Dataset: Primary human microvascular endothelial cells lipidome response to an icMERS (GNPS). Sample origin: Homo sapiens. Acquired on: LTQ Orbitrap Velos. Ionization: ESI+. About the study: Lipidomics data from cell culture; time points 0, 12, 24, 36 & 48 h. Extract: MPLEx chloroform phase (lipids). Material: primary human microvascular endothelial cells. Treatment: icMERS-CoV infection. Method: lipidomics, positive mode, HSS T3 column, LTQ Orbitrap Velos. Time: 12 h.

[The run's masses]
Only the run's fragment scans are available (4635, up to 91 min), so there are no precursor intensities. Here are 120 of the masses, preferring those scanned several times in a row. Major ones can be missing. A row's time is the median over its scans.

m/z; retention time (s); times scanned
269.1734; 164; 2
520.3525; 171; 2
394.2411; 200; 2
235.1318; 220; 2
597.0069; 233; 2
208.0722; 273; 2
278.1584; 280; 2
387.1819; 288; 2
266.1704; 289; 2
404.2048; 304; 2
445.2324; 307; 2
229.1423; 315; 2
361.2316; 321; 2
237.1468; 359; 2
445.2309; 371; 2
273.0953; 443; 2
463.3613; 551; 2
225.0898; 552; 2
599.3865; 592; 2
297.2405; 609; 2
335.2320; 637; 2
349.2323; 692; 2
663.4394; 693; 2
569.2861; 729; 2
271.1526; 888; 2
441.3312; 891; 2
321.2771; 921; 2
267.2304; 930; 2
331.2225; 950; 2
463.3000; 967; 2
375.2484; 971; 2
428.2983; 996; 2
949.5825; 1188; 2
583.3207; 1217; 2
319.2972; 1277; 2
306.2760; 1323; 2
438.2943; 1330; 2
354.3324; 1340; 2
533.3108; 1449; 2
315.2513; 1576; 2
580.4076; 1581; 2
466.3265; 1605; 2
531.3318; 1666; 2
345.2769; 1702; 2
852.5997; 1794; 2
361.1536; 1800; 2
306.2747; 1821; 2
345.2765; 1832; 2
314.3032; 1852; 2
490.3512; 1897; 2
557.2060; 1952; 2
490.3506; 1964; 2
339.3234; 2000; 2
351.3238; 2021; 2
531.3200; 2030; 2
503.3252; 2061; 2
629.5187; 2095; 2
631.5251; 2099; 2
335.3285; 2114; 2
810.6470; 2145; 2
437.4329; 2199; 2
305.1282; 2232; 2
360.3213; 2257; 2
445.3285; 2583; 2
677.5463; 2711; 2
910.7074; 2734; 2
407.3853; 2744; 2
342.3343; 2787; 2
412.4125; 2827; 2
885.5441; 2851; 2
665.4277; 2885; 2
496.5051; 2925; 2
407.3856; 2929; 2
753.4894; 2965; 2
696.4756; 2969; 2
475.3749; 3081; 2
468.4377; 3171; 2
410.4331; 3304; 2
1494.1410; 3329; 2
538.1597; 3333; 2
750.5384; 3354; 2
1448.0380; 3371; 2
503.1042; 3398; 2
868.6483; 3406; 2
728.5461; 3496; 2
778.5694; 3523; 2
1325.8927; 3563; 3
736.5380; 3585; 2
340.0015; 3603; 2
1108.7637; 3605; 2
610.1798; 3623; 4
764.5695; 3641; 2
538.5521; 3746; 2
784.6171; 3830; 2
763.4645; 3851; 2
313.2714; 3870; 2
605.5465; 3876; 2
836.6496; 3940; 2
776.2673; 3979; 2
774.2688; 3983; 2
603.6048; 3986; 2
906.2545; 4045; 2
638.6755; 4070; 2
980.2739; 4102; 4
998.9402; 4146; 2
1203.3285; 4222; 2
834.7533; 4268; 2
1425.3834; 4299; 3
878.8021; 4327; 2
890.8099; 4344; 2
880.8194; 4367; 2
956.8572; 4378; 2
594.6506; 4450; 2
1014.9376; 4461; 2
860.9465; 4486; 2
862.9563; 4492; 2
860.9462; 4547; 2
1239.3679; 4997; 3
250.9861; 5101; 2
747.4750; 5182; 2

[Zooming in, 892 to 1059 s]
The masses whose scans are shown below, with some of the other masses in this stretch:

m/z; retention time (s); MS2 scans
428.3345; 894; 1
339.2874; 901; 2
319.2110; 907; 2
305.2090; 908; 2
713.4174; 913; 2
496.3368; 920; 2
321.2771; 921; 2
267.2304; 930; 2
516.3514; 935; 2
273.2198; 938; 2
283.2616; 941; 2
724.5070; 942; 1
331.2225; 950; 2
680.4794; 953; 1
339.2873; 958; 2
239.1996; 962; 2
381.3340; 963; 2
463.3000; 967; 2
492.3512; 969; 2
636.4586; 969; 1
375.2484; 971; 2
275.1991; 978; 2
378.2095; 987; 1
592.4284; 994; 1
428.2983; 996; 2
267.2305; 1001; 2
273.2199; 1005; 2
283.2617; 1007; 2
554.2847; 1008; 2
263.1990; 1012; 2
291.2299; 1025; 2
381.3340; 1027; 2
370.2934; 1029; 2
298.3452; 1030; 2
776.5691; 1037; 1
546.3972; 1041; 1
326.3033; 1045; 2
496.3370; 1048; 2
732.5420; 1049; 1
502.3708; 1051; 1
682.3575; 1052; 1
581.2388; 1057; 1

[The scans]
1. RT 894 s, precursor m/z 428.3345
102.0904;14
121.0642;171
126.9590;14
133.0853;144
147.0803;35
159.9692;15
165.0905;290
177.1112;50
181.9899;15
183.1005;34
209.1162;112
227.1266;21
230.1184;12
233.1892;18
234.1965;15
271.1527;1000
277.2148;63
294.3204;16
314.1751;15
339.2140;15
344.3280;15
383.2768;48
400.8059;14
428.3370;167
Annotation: Likely formula C24H42O5 ([M+NH4]+, ion C24H46NO5+). Class: Benzene and substituted derivatives.
Peak assignments: 121.0642 = C8H9O+; 165.0905 = C10H13O2+; 209.1162 = C12H17O3+; 271.1527 = C14H23O5+; 383.2768 = C22H39O5+; 428.3370 = precursor

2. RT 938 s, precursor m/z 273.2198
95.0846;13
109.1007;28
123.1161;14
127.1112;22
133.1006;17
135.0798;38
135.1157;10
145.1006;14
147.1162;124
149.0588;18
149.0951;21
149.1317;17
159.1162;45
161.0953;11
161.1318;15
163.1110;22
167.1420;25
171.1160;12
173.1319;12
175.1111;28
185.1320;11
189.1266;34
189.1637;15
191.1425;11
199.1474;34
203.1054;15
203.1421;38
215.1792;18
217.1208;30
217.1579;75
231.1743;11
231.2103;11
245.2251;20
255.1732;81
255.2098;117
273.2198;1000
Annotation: Composition C19H29O+; not identified further.
Peak assignments: 95.0846 = C7H11+; 109.1007 = C8H13+; 123.1161 = C9H15+; 127.1112 = C8H15O+; 133.1006 = C10H13+; 135.0798 = C9H11O+; 135.1157 = C10H15+; 145.1006 = C11H13+; 147.1162 = C11H15+; 149.0951 = C10H13O+; 149.1317 = C11H17+; 159.1162 = C12H15+; 161.0953 = C11H13O+; 161.1318 = C12H17+; 163.1110 = C11H15O+; 167.1420 = C11H19O+; 171.1160 = C13H15+; 173.1319 = C13H17+; 175.1111 = C12H15O+; 185.1320 = C14H17+; 189.1266 = C13H17O+; 189.1637 = C14H21+; 191.1425 = C13H19O+; 199.1474 = C15H19+; 203.1421 = C14H19O+; 215.1792 = C16H23+; 217.1579 = C15H21O+; 231.2103 = C17H27+; 245.2251 = C18H29+; 255.2098 = C19H27+; 273.2198 = precursor

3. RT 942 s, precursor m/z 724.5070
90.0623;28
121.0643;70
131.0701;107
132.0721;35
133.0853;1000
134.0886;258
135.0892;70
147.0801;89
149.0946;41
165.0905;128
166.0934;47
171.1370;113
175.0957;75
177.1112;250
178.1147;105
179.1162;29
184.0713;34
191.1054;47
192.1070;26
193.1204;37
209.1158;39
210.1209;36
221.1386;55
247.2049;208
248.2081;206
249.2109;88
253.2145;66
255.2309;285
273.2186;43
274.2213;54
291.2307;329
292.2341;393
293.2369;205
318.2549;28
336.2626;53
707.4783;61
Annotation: Low-mass fragments fit 171.1370 C10H19O2+, 165.0905 C10H13O2+, 133.0853 C6H13O3+, 131.0701 C6H11O3+, 121.0643 C8H9O+. No confident formula. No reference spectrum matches.

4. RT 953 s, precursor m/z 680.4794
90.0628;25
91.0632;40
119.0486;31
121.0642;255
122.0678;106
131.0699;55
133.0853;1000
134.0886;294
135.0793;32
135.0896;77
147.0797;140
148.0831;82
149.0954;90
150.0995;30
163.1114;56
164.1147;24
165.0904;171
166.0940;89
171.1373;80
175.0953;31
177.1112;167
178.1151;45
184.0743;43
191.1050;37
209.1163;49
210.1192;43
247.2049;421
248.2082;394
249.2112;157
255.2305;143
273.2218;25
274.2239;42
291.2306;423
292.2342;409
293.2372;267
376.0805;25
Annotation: Tentative composition C35H68NO11+. The selected precursor is its M+2 isotope peak.

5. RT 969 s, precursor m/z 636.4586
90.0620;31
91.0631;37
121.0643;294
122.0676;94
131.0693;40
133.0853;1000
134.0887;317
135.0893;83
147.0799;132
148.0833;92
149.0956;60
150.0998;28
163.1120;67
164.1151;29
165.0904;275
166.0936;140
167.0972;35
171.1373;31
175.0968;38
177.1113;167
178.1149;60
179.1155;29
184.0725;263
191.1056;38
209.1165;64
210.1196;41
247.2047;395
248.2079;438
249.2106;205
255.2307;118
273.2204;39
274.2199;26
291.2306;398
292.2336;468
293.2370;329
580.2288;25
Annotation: Low-mass fragments fit 149.0956 C10H13O+, 133.0853 C6H13O3+, 121.0643 C8H9O+. No confident formula. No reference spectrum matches.

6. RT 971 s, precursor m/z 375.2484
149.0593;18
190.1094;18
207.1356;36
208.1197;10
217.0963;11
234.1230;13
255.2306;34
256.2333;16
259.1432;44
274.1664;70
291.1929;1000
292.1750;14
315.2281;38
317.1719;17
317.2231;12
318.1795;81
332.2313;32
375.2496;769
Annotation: Tentative composition C21H36NaO4+. Another ion of the same compound would help confirm this.

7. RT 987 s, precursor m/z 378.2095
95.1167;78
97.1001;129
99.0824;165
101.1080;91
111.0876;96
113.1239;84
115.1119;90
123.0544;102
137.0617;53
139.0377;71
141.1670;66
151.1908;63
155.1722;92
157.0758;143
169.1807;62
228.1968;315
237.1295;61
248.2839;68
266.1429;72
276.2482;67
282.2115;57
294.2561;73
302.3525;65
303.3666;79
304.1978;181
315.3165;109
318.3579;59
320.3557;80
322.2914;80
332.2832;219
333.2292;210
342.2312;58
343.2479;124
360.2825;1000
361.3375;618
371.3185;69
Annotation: Low-mass fragments fit 157.0758 C10H9N2+, 123.0544 C6H7N2O+, 115.1119 C7H15O+, 97.1001 C7H13+. No confident formula. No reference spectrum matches.

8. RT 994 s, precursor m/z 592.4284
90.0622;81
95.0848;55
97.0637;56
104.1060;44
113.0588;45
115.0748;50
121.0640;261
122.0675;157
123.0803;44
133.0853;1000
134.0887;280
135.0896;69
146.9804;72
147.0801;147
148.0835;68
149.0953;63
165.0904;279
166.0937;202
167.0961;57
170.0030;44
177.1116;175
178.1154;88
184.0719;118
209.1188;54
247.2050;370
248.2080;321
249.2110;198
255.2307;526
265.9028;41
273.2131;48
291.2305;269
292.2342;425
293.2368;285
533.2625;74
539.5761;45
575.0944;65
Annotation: Low-mass fragments fit 149.0953 C10H13O+, 133.0853 C6H13O3+, 121.0640 C8H9O+, 95.0848 C7H11+. Formula candidates: C33H58N3O6+, score 0.27. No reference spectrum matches.

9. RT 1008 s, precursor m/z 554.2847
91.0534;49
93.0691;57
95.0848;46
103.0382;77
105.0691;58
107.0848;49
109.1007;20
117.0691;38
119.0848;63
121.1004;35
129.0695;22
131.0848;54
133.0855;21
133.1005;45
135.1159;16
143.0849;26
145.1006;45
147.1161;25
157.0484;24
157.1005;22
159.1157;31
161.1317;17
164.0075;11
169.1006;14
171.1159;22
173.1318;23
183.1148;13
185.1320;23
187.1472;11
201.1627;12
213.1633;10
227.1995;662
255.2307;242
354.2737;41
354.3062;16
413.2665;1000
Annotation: Formula only (level 4): C28H44NO8P, [M+H]+.
Peak assignments: 91.0534 = C7H7+; 93.0691 = C7H9+; 95.0848 = C7H11+; 103.0382 = C4H7O3+; 105.0691 = C8H9+; 107.0848 = C8H11+; 119.0848 = C9H11+; 131.0848 = C10H11+; 133.1005 = C10H13+; 145.1006 = C11H13+; 227.1995 = C14H27O2+; 255.2307 = C16H31O2+; 413.2665 = C26H37O4+

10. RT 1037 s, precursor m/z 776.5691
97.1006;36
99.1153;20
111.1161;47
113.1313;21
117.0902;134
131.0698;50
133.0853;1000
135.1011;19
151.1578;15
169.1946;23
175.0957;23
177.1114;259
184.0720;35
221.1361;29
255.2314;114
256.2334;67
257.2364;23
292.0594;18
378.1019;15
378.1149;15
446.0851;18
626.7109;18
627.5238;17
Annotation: [M+NH4]+ of C38H78O14; a weak lead is CCCCCCCCCCCCOCCOCCOCCOCCOCCOCCOCCOCCOCCOCCOCCOCCOCCO or something close to it. Class: Organooxygen compounds.
Ranked candidates for C38H78O14 [M+NH4]+: CCCCCCCCCCCCOCCOCCOCCOCCOCCOCCOCCOCCOCCOCCOCCOCCOCCO: 0.45; other: 0.55
Peak assignments: 111.1161 = C8H15+; 117.0902 = C6H13O2+; 131.0698 = C6H11O3+; 133.0853 = C6H13O3+; 177.1114 = C8H17O4+; 255.2314 = C16H31O2+

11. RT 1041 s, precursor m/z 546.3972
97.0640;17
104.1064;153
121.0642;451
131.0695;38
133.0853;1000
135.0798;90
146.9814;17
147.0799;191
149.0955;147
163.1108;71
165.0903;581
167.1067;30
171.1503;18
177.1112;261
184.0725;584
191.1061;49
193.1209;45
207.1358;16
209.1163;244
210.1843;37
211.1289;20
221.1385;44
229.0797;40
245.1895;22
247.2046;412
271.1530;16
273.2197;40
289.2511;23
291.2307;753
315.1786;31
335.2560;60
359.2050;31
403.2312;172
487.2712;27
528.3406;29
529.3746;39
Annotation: Low-mass fragments fit 163.1108 C11H15O+, 149.0955 C10H13O+, 135.0798 C9H11O+, 133.0853 C6H13O3+, 121.0642 C8H9O+, 104.1064 C5H14NO+. No confident formula. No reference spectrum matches.

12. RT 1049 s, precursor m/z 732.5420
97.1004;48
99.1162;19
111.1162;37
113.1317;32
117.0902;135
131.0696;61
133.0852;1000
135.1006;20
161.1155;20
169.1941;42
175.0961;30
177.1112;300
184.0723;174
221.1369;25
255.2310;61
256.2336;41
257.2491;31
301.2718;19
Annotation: [M+NH4]+ of C36H74O13; a weak lead is CCCCCCCCCCCCOCCOCCOCCOCCOCCOCCOCCOCCOCCOCCOCCOCCO or something close to it. Class: Organooxygen compounds.
Peak assignments: 97.1004 = C7H13+; 117.0902 = C6H13O2+; 131.0696 = C6H11O3+; 133.0852 = C6H13O3+; 169.1941 = C12H25+; 177.1112 = C8H17O4+; 255.2310 = C16H31O2+

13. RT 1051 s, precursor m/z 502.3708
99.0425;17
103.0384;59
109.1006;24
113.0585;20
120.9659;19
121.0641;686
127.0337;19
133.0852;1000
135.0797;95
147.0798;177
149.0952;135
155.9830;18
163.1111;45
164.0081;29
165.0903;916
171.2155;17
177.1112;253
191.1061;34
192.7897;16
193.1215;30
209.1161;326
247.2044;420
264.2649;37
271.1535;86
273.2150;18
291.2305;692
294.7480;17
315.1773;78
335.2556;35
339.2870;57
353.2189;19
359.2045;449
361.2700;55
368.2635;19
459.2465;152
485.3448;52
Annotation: [M+NH4]+ of C27H48O7; a weak lead is CCCCCCCCCc1ccc(OCCOCCOCCOCCOCCOCCO)cc1 or something close to it. Class: Benzene and substituted derivatives.
Ranked candidates for C27H48O7 [M+NH4]+: CCCCCCCCCc1ccc(OCCOCCOCCOCCOCCOCCO)cc1: 0.37; CCCCCCC(C)(C)c1ccc(OCCOCCOCCOCCOCCOCCO)cc1: 0.29; CCC(C)CCC(CC)c1ccc(OCCOCCOCCOCCOCCOCCO)cc1: 0.04; other: 0.30
Peak assignments: 103.0384 = C4H7O3+; 121.0641 = C8H9O+; 135.0797 = C9H11O+; 147.0798 = C10H11O+; 149.0952 = C10H13O+; 163.1111 = C11H15O+; 165.0903 = C10H13O2+; 209.1161 = C12H17O3+; 247.2044 = C17H27O+; 271.1535 = C14H23O5+; 315.1773 = C16H27O6+; 339.2870 = C21H39O3+; 359.2045 = C18H31O7+; 485.3448 = C27H49O7+

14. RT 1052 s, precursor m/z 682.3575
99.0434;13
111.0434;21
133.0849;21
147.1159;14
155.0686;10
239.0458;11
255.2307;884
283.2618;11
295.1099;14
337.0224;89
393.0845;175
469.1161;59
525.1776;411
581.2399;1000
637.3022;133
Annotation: Neutral losses: C2H7N to 637.3022. Formula candidates: C29H57NNaO15+, score 0.22. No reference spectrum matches.

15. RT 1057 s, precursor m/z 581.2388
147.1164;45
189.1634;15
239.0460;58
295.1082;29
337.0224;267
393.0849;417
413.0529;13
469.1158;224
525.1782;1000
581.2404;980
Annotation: Neutral losses: C4H8 to 525.1782. Formula candidates: C29H43O8P2+, score 0.19; C23H42NaO15+, score 0.14. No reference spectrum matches.

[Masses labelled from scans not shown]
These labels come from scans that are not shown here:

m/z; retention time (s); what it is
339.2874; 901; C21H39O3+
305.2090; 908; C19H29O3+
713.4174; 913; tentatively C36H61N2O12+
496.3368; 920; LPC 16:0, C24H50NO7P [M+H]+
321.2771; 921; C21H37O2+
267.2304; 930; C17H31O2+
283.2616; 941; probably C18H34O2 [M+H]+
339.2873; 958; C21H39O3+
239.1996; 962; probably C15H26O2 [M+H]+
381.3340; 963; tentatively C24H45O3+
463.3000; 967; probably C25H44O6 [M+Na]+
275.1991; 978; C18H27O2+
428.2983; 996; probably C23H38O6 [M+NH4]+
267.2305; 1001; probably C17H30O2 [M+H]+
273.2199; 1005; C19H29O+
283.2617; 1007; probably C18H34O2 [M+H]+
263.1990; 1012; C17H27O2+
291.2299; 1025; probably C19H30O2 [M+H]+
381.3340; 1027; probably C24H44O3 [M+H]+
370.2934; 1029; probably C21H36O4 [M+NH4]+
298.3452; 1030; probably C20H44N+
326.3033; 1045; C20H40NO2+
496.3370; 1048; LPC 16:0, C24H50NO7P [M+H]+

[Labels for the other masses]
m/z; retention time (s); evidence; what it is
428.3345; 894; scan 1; probably C24H42O5 [M+NH4]+
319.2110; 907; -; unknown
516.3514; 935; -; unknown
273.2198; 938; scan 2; C19H29O+
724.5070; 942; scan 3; unknown
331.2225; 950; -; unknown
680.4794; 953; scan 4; perhaps an isotope peak of C35H68NO11+
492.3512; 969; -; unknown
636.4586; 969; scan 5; unknown
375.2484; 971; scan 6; tentatively C21H36NaO4+
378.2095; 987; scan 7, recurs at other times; unknown (perhaps background, or a peak's tail)
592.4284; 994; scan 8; unknown
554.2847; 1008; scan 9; probably C28H44NO8P [M+H]+
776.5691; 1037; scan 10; tentatively CCCCCCCCCCCCOCCOCCOCCOCCOCCOCCOCCOCCOCCOCCOCCOCCOCCO or an isomer, C38H78O14 [M+NH4]+, usually a lab contaminant
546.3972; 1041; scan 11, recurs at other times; unknown (perhaps background, or a peak's tail)
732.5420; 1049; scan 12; tentatively CCCCCCCCCCCCOCCOCCOCCOCCOCCOCCOCCOCCOCCOCCOCCOCCO or an isomer, C36H74O13 [M+NH4]+, usually a lab contaminant
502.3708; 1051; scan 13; tentatively CCCCCCCCCc1ccc(OCCOCCOCCOCCOCCOCCO)cc1 or an isomer, C27H48O7 [M+NH4]+, usually a lab contaminant
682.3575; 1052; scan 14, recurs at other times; unknown (perhaps background, or a peak's tail)
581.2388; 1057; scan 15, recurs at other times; unknown (perhaps background, or a peak's tail)